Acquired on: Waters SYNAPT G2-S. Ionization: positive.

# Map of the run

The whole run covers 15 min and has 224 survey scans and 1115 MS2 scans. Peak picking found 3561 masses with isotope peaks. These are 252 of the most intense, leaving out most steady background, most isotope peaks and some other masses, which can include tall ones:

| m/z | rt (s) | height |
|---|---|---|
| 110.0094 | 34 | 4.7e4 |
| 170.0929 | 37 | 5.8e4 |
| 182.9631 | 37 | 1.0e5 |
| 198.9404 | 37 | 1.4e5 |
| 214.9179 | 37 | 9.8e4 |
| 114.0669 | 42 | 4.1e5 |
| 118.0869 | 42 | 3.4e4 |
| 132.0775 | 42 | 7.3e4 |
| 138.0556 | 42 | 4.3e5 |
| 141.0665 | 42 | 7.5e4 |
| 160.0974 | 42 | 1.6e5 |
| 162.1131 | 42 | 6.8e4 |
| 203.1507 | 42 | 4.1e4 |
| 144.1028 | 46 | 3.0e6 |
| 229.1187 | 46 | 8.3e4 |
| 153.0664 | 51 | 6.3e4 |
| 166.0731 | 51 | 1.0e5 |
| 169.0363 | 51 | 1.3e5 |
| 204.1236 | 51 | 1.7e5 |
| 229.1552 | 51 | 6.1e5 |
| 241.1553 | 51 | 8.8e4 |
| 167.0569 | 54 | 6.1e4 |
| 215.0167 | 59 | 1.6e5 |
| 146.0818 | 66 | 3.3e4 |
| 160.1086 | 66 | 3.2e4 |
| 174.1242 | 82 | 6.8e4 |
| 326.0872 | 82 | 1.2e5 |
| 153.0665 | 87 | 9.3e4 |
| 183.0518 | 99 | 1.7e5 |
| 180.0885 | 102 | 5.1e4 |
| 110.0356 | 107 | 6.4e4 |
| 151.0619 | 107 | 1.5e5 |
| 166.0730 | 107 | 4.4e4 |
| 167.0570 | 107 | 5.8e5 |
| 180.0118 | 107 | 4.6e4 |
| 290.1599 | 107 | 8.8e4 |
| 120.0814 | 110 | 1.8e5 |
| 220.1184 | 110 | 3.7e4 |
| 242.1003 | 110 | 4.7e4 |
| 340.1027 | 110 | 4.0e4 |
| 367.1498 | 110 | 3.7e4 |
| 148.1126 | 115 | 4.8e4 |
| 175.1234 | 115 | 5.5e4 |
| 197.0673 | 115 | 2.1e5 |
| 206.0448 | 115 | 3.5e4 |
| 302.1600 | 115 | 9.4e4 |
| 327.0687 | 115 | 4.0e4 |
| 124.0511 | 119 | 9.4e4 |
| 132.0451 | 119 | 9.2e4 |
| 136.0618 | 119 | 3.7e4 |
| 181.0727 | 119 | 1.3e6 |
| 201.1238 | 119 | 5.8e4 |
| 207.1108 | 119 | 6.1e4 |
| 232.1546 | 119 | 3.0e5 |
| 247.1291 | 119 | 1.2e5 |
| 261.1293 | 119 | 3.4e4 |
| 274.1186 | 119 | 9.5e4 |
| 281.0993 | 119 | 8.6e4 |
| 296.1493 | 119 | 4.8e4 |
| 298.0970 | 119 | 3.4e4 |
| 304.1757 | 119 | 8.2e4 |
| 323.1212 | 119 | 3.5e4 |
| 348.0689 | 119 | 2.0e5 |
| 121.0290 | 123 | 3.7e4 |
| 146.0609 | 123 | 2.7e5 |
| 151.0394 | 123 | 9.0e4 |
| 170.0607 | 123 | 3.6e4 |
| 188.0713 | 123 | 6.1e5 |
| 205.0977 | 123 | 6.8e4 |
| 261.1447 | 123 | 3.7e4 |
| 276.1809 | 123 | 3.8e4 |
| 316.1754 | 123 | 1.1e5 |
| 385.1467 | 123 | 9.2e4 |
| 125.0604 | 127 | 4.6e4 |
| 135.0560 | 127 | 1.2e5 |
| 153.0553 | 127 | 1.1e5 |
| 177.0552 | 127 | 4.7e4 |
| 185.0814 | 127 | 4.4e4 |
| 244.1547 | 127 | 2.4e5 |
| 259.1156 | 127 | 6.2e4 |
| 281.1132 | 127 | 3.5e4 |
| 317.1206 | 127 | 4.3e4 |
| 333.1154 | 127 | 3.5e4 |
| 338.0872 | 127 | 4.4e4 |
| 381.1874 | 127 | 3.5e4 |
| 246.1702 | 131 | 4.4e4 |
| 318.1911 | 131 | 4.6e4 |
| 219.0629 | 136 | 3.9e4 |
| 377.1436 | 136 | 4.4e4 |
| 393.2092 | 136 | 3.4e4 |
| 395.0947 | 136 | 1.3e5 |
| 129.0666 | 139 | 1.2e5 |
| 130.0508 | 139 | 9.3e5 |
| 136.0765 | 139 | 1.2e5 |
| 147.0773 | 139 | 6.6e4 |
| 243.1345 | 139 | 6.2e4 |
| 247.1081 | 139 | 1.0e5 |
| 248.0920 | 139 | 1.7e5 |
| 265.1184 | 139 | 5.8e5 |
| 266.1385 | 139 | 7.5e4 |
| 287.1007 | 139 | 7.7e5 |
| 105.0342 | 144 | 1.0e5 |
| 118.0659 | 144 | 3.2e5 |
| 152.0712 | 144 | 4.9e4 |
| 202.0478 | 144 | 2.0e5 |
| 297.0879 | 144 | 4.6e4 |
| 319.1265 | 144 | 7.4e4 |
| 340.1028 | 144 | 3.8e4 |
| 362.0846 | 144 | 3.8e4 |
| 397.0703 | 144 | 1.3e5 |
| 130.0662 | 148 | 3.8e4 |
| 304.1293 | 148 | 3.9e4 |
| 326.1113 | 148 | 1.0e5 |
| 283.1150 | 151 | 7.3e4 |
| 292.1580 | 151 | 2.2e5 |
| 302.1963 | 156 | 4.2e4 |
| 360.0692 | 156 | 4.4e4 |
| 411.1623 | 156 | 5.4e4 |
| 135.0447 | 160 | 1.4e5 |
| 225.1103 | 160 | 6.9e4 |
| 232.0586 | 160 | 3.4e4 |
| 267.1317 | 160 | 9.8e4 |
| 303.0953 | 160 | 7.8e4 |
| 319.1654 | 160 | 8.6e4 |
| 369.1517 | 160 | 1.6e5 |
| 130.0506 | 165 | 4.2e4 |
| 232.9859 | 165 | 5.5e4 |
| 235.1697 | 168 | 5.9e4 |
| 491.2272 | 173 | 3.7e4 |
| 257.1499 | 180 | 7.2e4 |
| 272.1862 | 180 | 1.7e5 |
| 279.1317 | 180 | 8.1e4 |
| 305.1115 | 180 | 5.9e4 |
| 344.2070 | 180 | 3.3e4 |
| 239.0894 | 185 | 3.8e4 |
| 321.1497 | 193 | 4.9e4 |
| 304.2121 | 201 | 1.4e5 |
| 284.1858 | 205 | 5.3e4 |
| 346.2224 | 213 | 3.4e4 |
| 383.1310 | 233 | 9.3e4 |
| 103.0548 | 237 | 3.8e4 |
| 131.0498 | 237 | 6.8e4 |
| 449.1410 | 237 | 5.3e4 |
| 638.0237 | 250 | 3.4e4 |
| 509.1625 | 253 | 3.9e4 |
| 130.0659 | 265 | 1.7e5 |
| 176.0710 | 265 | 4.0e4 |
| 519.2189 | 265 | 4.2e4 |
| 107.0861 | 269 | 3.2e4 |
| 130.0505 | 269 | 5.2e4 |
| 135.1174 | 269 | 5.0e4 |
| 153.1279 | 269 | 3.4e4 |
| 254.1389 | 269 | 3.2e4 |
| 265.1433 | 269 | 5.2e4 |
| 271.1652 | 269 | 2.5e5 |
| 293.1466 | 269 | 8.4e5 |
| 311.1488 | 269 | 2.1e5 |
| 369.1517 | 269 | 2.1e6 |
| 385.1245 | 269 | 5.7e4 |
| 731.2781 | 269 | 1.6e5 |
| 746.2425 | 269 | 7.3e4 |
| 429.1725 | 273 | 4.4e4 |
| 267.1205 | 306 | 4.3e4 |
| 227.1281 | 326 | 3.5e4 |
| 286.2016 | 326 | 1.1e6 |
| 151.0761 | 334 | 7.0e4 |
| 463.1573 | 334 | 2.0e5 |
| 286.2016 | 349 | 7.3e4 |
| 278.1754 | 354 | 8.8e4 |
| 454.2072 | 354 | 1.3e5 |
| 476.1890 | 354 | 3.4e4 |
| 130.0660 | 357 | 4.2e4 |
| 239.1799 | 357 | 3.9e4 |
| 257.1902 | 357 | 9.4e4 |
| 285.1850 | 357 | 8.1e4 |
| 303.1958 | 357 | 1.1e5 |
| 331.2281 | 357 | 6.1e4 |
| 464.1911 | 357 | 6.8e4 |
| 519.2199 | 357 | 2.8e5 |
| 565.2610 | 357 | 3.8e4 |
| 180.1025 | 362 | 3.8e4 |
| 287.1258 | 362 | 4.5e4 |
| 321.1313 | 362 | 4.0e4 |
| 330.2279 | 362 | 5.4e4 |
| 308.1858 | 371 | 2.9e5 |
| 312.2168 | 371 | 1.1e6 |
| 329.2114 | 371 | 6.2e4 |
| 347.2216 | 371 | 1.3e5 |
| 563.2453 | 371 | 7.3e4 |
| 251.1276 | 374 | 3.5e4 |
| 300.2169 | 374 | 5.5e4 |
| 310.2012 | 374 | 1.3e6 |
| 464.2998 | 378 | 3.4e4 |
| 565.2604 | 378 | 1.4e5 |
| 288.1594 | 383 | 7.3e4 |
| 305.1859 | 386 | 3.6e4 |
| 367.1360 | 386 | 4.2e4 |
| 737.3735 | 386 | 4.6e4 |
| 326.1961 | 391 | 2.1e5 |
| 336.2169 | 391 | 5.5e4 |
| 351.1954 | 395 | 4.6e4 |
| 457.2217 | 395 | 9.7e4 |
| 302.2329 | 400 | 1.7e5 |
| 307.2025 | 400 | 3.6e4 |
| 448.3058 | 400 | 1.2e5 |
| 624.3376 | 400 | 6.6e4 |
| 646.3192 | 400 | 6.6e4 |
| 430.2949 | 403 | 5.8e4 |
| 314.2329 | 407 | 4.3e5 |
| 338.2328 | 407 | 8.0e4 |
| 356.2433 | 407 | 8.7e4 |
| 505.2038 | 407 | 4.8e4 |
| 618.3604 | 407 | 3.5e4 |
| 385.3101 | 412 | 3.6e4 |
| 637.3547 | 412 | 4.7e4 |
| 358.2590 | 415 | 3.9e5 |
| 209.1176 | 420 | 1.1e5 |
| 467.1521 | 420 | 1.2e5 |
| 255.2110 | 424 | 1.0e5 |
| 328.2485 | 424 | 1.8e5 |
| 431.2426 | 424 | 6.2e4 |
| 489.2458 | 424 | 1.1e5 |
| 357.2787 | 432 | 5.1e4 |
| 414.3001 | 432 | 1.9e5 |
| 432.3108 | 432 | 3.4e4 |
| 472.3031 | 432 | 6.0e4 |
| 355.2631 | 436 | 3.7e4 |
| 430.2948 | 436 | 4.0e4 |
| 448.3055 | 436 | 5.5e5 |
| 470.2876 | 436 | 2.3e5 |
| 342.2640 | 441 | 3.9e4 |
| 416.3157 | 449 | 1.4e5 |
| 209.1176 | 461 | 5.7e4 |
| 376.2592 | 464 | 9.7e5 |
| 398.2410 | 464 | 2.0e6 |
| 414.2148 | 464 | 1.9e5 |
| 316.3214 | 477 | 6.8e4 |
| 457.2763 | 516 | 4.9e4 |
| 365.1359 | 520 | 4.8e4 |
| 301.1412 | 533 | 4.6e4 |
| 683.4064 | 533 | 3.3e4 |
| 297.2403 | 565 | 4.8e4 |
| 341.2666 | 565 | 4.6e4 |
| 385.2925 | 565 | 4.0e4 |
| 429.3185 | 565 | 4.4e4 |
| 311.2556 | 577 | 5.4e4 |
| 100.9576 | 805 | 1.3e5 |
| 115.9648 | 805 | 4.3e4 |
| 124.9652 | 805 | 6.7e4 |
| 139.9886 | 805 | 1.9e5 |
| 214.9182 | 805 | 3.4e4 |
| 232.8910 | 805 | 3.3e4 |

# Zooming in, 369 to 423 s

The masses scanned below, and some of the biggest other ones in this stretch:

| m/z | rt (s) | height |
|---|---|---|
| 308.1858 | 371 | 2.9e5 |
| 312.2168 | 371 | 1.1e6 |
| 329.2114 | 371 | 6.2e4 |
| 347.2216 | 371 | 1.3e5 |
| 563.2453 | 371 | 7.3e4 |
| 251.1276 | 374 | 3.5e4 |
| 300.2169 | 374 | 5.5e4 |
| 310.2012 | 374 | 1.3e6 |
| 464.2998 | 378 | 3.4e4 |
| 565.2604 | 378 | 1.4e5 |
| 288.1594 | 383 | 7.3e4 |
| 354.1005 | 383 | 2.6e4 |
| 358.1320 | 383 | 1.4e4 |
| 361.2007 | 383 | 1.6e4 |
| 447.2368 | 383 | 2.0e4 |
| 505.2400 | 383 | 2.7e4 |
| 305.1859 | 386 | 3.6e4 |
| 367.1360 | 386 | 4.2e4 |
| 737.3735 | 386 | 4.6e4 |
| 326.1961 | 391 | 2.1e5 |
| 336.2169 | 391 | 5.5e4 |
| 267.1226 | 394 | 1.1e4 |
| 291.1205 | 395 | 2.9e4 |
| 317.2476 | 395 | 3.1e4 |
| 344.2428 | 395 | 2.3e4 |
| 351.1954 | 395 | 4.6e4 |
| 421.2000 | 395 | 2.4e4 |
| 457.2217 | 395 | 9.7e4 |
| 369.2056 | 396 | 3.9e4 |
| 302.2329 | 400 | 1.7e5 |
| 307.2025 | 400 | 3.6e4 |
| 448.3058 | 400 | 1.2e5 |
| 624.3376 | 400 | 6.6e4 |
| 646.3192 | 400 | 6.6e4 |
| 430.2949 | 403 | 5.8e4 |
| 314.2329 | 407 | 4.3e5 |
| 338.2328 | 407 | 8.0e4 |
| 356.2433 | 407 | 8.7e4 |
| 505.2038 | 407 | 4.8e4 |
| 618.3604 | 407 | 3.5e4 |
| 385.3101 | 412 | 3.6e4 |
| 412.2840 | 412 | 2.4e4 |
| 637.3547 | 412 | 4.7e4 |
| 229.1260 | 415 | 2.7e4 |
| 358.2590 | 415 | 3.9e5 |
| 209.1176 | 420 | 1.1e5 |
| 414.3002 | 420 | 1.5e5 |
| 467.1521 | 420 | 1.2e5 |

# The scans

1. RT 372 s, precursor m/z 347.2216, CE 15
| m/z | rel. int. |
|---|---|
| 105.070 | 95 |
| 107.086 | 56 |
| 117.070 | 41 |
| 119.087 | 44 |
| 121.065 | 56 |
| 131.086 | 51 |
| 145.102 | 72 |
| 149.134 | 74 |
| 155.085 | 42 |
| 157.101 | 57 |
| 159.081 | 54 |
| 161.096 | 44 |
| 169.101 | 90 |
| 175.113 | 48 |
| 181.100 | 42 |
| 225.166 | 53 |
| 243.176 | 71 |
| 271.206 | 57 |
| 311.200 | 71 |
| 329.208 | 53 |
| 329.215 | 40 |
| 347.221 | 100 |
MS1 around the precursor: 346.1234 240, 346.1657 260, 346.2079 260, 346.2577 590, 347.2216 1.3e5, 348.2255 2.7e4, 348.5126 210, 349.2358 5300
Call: Likely formula C21H30O4 ([M+H]+, ion C21H31O4+). Estimated probability 0.84. Class: Steroids and steroid derivatives.
Structure candidates for C21H30O4 [M+H]+, most likely first: CC12CCCC=C1CCC1C2C(=O)CC2(C)C1CCC2(O)C(=O)CO 0.28 | 21-hydroxy-5beta-pregnane-3,11,20-trione, CC12CC(=O)C3C(CCC4CC(=O)CCC43C)C1CCC2C(=O)CO 0.09 | CC1=C(C=CC2=CCCC3(C)C2CCC3(O)C(=O)CO)CC(O)CC1 0.07 | none of these 0.56
Assigned peaks: m/z 347.221 precursor | m/z 311.200 C21H27O2+ (2 H2O lost) | m/z 271.206 C19H27O+ (C2H4O3 lost) | m/z 243.176 C17H23O+ | m/z 225.166 C17H21+ | m/z 181.100 C14H13+ | m/z 175.113 C12H15O+ | m/z 169.101 C13H13+ | m/z 161.096 C11H13O+ | m/z 159.081 C11H11O+ | m/z 157.101 C12H13+ | m/z 155.085 C12H11+ | m/z 149.134 C11H17+ | m/z 145.102 C11H13+ | m/z 131.086 C10H11+ | m/z 121.065 C8H9O+ | m/z 119.087 C9H11+ | m/z 117.070 C9H9+ | m/z 107.086 C8H11+ | m/z 105.070 C8H9+

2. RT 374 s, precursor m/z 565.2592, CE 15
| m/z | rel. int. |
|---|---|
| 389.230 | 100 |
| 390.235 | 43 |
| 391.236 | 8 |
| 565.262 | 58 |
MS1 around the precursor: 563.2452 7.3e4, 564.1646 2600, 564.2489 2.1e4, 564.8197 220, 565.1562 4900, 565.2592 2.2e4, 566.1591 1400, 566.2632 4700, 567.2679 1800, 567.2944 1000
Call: Likely formula C27H42O11 ([M+Na]+, ion C27H42NaO11+). Estimated probability 0.95. Class: Steroids and steroid derivatives.
Structure candidates for C27H42O11 [M+Na]+, most likely first: Cortolone-3-glucuronide, CC12CC(OC3OC(C(=O)O)C(O)C(O)C3O)CCC1CCC1C2C(=O)CC2(C)C1CCC2(O)C(O)CO 0.21 | CC12CCC(O)CC1CCC1C2C(O)CC2(C)C1CCC2(O)C(=O)COC1OC(C(=O)O)C(O)C(O)C1O 0.11 | CC12CCC(OC3OC(C(=O)O)C(O)C(O)C3O)CC1CCC1C2C(O)CC2(C)C1CCC2(O)C(=O)CO 0.08 | CC12CC(=O)C(OC3OC(C(=O)O)C(O)C(O)C3O)CC1CCC1C2C(O)CC2(C)C1CCC2(O)CCO 0.05 | none of these 0.55
Assigned peaks: m/z 565.262 precursor | m/z 389.230 C21H34NaO5+

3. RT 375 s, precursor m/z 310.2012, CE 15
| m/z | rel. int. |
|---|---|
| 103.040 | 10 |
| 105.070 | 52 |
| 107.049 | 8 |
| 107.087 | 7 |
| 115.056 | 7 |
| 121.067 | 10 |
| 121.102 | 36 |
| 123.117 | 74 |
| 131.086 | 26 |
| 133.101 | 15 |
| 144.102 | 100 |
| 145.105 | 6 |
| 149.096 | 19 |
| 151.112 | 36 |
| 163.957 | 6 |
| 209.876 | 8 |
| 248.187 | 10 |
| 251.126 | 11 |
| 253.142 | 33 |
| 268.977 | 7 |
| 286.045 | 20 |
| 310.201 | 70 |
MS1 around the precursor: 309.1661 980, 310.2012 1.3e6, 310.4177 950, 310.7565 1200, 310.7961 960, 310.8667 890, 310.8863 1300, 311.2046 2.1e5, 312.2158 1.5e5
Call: A weak lead: CAR 10:3, C17H27NO4, [M+H]+. Estimated probability 0.53.
Assigned peaks: m/z 310.201 precursor | m/z 253.142 C14H21O4+ (C3H7N lost) | m/z 151.112 C10H15O+ | m/z 149.096 C10H13O+ | m/z 144.102 C7H14NO2+ | m/z 133.101 C10H13+ | m/z 131.086 C10H11+ | m/z 123.117 C9H15+ | m/z 121.102 C9H13+ | m/z 107.087 C8H11+ | m/z 107.049 C7H7O+ | m/z 105.070 C8H9+ | m/z 103.040 C4H7O3+

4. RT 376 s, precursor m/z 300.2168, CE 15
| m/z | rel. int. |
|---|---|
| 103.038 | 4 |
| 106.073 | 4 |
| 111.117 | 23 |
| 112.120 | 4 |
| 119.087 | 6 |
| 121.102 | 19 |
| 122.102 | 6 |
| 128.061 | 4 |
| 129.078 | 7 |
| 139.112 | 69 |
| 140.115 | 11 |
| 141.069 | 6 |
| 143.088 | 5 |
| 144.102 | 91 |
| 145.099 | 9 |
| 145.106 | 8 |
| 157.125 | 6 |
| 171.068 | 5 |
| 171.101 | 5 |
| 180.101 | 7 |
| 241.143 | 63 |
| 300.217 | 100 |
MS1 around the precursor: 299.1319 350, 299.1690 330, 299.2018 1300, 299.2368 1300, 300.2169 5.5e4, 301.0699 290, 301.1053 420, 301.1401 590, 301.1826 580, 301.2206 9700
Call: Ion formula C16H30NO4+; adduct and structure open. Estimated probability 1.00. Class: Fatty Acyls.
Assigned peaks: m/z 300.217 precursor | m/z 241.143 C13H21O4+ (C3H9N lost) | m/z 171.101 C9H15O3+ | m/z 144.102 C7H14NO2+ | m/z 141.069 C11H9+ | m/z 139.112 C9H15O+ | m/z 121.102 C9H13+ | m/z 119.087 C9H11+ | m/z 111.117 C8H15+ | m/z 103.038 C4H7O3+

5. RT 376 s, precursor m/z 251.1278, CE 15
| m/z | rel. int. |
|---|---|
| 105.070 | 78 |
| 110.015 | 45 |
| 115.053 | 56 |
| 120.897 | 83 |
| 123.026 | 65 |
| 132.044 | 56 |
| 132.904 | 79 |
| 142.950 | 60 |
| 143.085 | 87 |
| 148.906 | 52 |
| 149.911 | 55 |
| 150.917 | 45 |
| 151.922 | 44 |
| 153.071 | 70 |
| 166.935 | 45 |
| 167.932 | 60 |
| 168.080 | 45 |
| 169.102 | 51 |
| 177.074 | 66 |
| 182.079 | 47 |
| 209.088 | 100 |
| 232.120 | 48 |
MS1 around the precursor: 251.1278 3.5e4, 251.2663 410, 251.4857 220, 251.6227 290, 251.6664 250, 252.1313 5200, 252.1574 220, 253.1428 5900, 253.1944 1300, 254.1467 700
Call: Best ion formula, uncertain: C14H19O4+. Some main peaks are unassigned, so the spectrum may be mixed.

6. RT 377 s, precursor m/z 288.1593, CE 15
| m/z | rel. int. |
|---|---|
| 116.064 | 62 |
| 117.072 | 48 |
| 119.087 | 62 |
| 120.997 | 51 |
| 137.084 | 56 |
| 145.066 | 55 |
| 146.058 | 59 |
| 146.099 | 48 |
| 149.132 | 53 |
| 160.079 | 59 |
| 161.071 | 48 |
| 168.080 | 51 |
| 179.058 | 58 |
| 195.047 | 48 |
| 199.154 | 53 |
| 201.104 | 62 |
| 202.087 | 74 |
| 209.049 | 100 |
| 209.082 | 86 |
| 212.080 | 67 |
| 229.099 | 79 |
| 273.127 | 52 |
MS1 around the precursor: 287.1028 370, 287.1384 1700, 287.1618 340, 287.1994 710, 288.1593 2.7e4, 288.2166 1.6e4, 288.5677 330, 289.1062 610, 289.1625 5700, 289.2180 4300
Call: Best ion formula, uncertain: C17H22NO3+. Some main peaks are unassigned, so the spectrum may be mixed.

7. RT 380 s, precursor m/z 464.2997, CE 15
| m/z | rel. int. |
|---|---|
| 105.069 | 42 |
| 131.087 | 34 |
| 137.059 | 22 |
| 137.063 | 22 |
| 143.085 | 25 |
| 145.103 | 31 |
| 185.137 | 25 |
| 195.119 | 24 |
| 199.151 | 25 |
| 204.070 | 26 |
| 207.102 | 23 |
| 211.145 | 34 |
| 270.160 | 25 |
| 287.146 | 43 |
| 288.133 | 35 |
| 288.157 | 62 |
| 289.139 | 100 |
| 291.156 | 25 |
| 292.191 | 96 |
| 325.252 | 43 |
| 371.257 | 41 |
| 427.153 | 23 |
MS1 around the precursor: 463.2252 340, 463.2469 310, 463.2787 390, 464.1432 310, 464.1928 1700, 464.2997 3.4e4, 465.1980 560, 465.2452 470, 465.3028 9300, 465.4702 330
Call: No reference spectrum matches. Formula: undetermined. Small ions: 145.103 C11H13+, 143.085 C11H11+.

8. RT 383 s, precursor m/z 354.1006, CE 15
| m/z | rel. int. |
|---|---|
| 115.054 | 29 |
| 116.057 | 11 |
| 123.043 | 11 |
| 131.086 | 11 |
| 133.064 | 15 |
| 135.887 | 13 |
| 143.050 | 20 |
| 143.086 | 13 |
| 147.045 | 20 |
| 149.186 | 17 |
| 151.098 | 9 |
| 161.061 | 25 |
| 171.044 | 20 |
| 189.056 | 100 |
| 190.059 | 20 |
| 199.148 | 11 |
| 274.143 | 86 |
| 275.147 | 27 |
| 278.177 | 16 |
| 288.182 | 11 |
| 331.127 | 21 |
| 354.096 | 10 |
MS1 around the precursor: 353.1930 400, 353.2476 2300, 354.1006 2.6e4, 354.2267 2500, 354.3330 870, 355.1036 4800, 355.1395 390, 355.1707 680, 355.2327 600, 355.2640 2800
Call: Best ion formula, uncertain: C16H20NO6S+. Estimated probability 0.60.
Assigned peaks: m/z 274.143 C16H20NO3+ (SO3 lost) | m/z 199.148 C15H19+ | m/z 189.056 C11H9O3+ | m/z 171.044 C11H7O2+ | m/z 161.061 C10H9O2+ | m/z 147.045 C9H7O2+ | m/z 143.086 C11H11+ | m/z 143.050 C10H7O+ | m/z 133.064 C9H9O+ | m/z 131.086 C10H11+ | m/z 123.043 C7H7O2+ | m/z 115.054 C9H7+

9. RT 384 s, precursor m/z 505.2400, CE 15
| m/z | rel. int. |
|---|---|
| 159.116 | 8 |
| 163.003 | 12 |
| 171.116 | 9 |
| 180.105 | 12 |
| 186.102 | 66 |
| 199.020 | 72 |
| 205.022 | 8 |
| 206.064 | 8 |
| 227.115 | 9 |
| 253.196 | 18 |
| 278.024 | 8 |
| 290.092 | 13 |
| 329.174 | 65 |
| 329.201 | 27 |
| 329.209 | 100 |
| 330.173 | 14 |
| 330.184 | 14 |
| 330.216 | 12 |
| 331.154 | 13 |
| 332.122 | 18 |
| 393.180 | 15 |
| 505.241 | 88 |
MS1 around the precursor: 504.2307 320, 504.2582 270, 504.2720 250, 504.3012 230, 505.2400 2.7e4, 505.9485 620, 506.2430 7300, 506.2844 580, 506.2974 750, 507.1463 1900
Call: Best ion formula, uncertain: C25H38NaO9+. This scan alone may not settle the call. Estimated probability 0.74.
Assigned peaks: m/z 505.241 precursor | m/z 329.209 C19H30NaO3+ | m/z 253.196 C19H25+ | m/z 199.020 C6H8NaO6+ | m/z 171.116 C13H15+

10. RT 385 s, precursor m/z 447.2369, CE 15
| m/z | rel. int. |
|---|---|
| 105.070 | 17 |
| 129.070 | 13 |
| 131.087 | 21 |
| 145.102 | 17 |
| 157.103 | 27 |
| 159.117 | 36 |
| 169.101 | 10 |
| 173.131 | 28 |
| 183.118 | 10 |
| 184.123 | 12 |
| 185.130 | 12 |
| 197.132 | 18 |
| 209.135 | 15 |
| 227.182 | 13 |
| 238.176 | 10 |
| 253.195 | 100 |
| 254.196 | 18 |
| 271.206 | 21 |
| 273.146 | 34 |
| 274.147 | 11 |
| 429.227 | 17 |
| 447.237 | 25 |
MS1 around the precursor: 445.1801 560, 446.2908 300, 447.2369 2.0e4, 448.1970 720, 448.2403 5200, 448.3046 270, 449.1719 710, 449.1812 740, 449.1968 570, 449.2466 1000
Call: Best ion formula, uncertain: C25H35O7+. Estimated probability 0.80.
Assigned peaks: m/z 447.237 precursor | m/z 429.227 C25H33O6+ (H2O lost) | m/z 271.206 C19H27O+ | m/z 253.195 C19H25+ | m/z 197.132 C15H17+ | m/z 183.118 C14H15+ | m/z 173.131 C13H17+ | m/z 169.101 C13H13+ | m/z 159.117 C12H15+ | m/z 157.103 C12H13+ | m/z 145.102 C11H13+ | m/z 131.087 C10H11+ | m/z 129.070 C10H9+ | m/z 105.070 C8H9+

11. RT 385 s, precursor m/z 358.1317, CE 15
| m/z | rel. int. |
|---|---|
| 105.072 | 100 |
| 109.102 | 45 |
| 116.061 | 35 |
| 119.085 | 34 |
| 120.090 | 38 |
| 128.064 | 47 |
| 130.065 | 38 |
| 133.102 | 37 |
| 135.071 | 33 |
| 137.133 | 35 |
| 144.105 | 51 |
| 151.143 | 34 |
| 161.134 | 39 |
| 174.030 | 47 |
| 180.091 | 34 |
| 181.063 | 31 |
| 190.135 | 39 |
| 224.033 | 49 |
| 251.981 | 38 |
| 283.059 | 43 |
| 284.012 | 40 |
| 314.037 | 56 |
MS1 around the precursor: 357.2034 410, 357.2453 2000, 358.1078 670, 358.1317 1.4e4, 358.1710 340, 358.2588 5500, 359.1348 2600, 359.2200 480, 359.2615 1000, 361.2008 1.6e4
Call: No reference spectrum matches. Formula: undetermined. Small ions: 137.133 C10H17+, 133.102 C10H13+, 130.065 C9H8N+, 109.102 C8H13+.

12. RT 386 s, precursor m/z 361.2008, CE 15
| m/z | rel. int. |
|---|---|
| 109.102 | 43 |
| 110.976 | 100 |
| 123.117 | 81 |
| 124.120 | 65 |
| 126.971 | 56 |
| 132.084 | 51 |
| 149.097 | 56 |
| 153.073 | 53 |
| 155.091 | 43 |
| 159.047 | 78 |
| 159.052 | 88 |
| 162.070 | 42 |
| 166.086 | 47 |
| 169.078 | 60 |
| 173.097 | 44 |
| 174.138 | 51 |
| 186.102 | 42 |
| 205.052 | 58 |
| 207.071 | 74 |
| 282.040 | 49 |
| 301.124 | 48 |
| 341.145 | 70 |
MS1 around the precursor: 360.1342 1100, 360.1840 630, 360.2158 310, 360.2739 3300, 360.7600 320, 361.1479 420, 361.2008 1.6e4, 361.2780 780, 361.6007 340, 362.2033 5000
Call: Best ion formula, uncertain: C21H29O5+. This scan alone may not settle the call. Some main peaks are unassigned, so the spectrum may be mixed.

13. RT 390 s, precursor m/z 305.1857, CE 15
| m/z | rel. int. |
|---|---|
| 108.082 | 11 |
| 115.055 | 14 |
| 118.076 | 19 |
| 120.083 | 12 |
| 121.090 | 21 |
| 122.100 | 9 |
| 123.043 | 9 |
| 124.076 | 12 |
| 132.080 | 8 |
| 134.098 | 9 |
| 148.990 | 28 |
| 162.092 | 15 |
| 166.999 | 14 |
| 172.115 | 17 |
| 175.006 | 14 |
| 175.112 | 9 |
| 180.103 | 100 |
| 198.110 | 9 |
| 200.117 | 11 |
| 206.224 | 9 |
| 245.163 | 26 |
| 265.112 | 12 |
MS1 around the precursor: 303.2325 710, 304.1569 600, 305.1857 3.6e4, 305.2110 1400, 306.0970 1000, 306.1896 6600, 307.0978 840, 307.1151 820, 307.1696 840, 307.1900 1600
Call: Best ion formula, uncertain: C17H25N2O3+. Another ion of the same compound would help confirm this. Estimated probability 0.58.
Assigned peaks: m/z 245.163 C15H21N2O+ (C2H4O2 lost) | m/z 180.103 C10H14NO2+ | m/z 175.112 C12H15O+ | m/z 162.092 C10H12NO+ | m/z 132.080 C9H10N+ | m/z 124.076 C7H10NO+ | m/z 123.043 C7H7O2+ | m/z 115.055 C9H7+ | m/z 108.082 C7H10N+

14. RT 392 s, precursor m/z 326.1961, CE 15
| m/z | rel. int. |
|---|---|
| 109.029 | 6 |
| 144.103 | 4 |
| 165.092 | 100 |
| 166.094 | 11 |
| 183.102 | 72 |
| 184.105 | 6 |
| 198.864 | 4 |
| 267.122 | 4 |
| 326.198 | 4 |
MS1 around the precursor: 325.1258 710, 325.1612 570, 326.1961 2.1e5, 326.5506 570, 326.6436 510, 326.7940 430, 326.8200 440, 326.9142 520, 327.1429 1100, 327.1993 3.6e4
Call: Best ion formula, uncertain: C17H28NO5+. Estimated probability 0.88.
Assigned peaks: m/z 326.198 precursor | m/z 267.122 C14H19O5+ (C3H9N lost) | m/z 183.102 C10H15O3+ | m/z 165.092 C10H13O2+ | m/z 144.103 C7H14NO2+ | m/z 109.029 C6H5O2+

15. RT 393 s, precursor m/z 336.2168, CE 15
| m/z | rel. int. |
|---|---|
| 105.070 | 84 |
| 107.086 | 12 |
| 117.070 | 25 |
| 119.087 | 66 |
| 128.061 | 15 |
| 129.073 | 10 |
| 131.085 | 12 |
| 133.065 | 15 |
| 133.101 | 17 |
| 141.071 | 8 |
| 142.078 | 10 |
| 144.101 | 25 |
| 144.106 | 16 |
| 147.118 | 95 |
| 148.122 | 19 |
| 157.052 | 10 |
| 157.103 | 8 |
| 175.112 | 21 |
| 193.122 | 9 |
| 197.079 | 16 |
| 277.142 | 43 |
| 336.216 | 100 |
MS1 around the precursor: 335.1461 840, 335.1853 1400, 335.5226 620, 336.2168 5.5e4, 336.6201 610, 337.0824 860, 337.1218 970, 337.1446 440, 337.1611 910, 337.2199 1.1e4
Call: Likely formula C19H29NO4 ([M+H]+, ion C19H30NO4+). Estimated probability 0.75.
Assigned peaks: m/z 336.216 precursor | m/z 277.142 C16H21O4+ (C3H9N lost) | m/z 193.122 C12H17O2+ | m/z 175.112 C12H15O+ | m/z 147.118 C11H15+ | m/z 144.101 C7H14NO2+ | m/z 141.071 C11H9+ | m/z 133.101 C10H13+ | m/z 133.065 C9H9O+ | m/z 131.085 C10H11+ | m/z 119.087 C9H11+ | m/z 117.070 C9H9+ | m/z 107.086 C8H11+ | m/z 105.070 C8H9+

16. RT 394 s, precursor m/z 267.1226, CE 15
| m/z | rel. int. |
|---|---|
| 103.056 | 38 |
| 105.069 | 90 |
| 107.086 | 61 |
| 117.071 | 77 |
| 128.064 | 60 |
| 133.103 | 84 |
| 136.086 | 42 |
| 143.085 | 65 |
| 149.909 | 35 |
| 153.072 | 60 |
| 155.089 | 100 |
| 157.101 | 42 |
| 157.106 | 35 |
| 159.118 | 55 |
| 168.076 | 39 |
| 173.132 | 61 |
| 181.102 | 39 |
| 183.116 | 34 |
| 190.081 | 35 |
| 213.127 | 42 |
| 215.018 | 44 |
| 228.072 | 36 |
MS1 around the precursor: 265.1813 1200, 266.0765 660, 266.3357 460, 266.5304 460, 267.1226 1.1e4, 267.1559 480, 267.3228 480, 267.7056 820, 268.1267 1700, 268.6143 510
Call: Best ion formula, uncertain: C14H19O5+. Some main peaks are unassigned, so the spectrum may be mixed.

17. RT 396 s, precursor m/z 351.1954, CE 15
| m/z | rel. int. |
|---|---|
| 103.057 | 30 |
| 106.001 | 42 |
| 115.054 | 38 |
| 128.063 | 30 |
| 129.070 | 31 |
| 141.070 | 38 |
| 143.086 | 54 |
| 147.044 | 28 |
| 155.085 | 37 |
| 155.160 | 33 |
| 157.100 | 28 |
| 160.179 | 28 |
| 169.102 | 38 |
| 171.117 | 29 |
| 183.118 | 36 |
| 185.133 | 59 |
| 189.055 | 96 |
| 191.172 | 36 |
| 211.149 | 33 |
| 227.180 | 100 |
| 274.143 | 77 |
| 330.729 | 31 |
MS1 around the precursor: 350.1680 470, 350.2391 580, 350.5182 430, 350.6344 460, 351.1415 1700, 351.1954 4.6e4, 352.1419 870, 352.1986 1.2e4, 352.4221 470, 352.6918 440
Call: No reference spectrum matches. Formula: undetermined. Small ions: 171.117 C13H15+, 169.102 C13H13+, 155.085 C12H11+, 143.086 C11H11+, 141.070 C11H9+.

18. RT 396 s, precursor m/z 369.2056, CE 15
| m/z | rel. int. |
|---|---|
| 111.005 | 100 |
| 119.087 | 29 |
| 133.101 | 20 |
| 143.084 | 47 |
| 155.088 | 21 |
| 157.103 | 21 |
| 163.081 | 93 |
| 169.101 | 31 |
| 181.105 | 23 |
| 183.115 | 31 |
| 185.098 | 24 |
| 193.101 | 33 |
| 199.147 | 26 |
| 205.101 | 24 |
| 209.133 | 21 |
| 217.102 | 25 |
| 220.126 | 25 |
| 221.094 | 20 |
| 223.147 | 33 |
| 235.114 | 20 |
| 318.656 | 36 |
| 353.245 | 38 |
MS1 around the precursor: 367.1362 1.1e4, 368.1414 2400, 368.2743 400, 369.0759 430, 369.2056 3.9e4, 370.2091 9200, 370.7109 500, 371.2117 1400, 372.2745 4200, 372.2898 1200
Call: Best ion formula, uncertain: C23H29O4+. Some main peaks are unassigned, so the spectrum may be mixed.

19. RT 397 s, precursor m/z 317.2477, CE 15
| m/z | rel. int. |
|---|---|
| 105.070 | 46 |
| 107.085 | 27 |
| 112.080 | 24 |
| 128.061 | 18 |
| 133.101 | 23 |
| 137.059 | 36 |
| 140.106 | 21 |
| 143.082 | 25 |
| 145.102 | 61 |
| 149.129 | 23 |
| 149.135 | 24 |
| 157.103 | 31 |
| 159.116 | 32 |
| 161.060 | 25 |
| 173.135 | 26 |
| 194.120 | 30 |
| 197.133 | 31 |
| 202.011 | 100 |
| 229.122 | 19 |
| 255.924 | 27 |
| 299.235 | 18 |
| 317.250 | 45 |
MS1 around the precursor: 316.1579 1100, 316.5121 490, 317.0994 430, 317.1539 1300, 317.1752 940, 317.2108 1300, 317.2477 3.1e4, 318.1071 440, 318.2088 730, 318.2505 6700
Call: Best ion formula, uncertain: C21H33O2+. Some main peaks are unassigned, so the spectrum may be mixed.

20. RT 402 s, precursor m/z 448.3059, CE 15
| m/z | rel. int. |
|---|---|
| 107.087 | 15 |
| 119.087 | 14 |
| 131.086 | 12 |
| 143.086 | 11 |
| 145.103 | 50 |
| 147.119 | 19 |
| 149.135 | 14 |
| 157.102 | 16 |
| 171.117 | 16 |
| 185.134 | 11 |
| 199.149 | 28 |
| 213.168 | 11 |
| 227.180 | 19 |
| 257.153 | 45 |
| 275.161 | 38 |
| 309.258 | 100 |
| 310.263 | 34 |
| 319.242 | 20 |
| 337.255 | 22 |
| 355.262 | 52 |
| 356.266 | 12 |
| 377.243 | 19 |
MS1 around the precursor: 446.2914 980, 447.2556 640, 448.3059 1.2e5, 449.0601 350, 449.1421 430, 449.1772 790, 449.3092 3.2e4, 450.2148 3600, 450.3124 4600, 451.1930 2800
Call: Likely formula C26H41NO5 ([M+H]+, ion C26H42NO5+). Estimated probability 0.90. Class: Steroids and steroid derivatives.
Structure candidates for C26H41NO5 [M+H]+, most likely first: CC(CCC(=O)NCC(=O)O)C1CCC2C3CCC4CC(O)CCC4(C)C3CC(=O)C12C (in silico) 0.12 | none of these 0.88
Assigned peaks: m/z 355.262 C24H35O2+ (C2H7NO3 lost) | m/z 337.255 C24H33O+ | m/z 319.242 C24H31+ | m/z 309.258 C23H33+ | m/z 257.153 C17H21O2+ | m/z 227.180 C17H23+ | m/z 199.149 C15H19+ | m/z 185.134 C14H17+ | m/z 171.117 C13H15+ | m/z 157.102 C12H13+ | m/z 145.103 C11H13+ | m/z 143.086 C11H11+ | m/z 131.086 C10H11+ | m/z 119.087 C9H11+ | m/z 107.087 C8H11+

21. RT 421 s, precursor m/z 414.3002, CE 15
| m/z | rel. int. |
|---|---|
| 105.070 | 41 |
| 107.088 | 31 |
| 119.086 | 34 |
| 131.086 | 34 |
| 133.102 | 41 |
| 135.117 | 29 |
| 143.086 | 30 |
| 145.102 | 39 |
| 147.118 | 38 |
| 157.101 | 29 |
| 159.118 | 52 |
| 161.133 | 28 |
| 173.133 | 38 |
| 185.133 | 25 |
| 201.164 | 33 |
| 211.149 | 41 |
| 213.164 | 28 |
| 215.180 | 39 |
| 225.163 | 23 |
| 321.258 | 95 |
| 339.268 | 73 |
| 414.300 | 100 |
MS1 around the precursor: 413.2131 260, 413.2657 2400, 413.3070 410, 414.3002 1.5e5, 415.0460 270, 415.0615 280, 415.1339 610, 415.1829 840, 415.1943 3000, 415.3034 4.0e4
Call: Ion formula C26H40NO3+; adduct and structure open. Estimated probability 1.00. Class: Steroids and steroid derivatives.
Assigned peaks: m/z 414.300 precursor | m/z 339.268 C24H35O+ (C2H5NO2 lost) | m/z 321.258 C24H33+ (C2H7NO3 lost) | m/z 225.163 C17H21+ | m/z 215.180 C16H23+ | m/z 213.164 C16H21+ | m/z 211.149 C16H19+ | m/z 201.164 C15H21+ | m/z 185.133 C14H17+ | m/z 173.133 C13H17+ | m/z 161.133 C12H17+ | m/z 159.118 C12H15+ | m/z 157.101 C12H13+ | m/z 147.118 C11H15+ | m/z 145.102 C11H13+ | m/z 143.086 C11H11+ | m/z 135.117 C10H15+ | m/z 133.102 C10H13+ | m/z 131.086 C10H11+ | m/z 119.086 C9H11+ | m/z 105.070 C8H9+

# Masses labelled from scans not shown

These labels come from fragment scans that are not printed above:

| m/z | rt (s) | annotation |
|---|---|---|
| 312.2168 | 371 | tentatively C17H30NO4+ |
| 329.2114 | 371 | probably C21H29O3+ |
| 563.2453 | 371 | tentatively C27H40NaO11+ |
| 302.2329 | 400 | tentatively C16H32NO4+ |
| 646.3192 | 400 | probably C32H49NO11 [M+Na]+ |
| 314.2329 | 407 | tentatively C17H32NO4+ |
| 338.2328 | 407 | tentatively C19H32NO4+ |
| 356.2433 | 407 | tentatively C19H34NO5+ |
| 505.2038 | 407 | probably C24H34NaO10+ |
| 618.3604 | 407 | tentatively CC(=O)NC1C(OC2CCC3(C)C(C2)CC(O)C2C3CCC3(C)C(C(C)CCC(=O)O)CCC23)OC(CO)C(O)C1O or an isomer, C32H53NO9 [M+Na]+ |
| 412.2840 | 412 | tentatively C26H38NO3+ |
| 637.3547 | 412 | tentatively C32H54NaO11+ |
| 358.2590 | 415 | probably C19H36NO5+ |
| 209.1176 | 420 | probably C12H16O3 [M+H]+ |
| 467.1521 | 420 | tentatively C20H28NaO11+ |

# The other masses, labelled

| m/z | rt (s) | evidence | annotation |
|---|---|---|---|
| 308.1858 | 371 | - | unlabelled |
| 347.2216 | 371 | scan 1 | probably C21H30O4 [M+H]+ |
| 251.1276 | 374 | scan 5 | tentatively C14H19O4+ (the spectrum may be mixed) |
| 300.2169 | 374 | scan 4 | C16H30NO4+ |
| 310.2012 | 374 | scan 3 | tentatively CAR 10:3, C17H27NO4 [M+H]+ |
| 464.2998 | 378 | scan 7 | unlabelled |
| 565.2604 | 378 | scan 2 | probably C27H42O11 [M+Na]+ |
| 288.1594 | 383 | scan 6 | tentatively C17H22NO3+ (the spectrum may be mixed) |
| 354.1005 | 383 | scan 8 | tentatively C16H20NO6S+ |
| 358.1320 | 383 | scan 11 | unlabelled |
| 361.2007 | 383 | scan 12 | tentatively C21H29O5+ (the spectrum may be mixed) |
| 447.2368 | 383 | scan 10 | tentatively C25H35O7+ |
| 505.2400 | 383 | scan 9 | tentatively C25H38NaO9+ |
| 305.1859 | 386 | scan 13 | tentatively C17H25N2O3+ |
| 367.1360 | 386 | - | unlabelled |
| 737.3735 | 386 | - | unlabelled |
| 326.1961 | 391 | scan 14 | tentatively C17H28NO5+ |
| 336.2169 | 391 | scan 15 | probably C19H29NO4 [M+H]+ |
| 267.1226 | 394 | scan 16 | tentatively C14H19O5+ (the spectrum may be mixed) |
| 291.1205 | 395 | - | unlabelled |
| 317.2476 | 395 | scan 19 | tentatively C21H33O2+ (the spectrum may be mixed) |
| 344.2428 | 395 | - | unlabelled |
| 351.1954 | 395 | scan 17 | unlabelled |
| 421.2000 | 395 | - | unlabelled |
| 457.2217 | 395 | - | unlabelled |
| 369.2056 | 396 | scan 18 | tentatively C23H29O4+ (the spectrum may be mixed) |
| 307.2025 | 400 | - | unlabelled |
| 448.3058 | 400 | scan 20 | probably C26H41NO5 [M+H]+ |
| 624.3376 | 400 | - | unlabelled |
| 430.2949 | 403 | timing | probably [M+H-H2O]+ of the molecule that gives 448.3058 (C26H41NO5) |
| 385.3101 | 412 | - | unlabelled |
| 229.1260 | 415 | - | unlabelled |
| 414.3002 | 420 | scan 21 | C26H40NO3+ |

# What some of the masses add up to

- At 400 s, 2 masses probably come from one molecule, C26H41NO5: 448.3058 [M+H]+ and 430.2949 [M+H-H2O]+.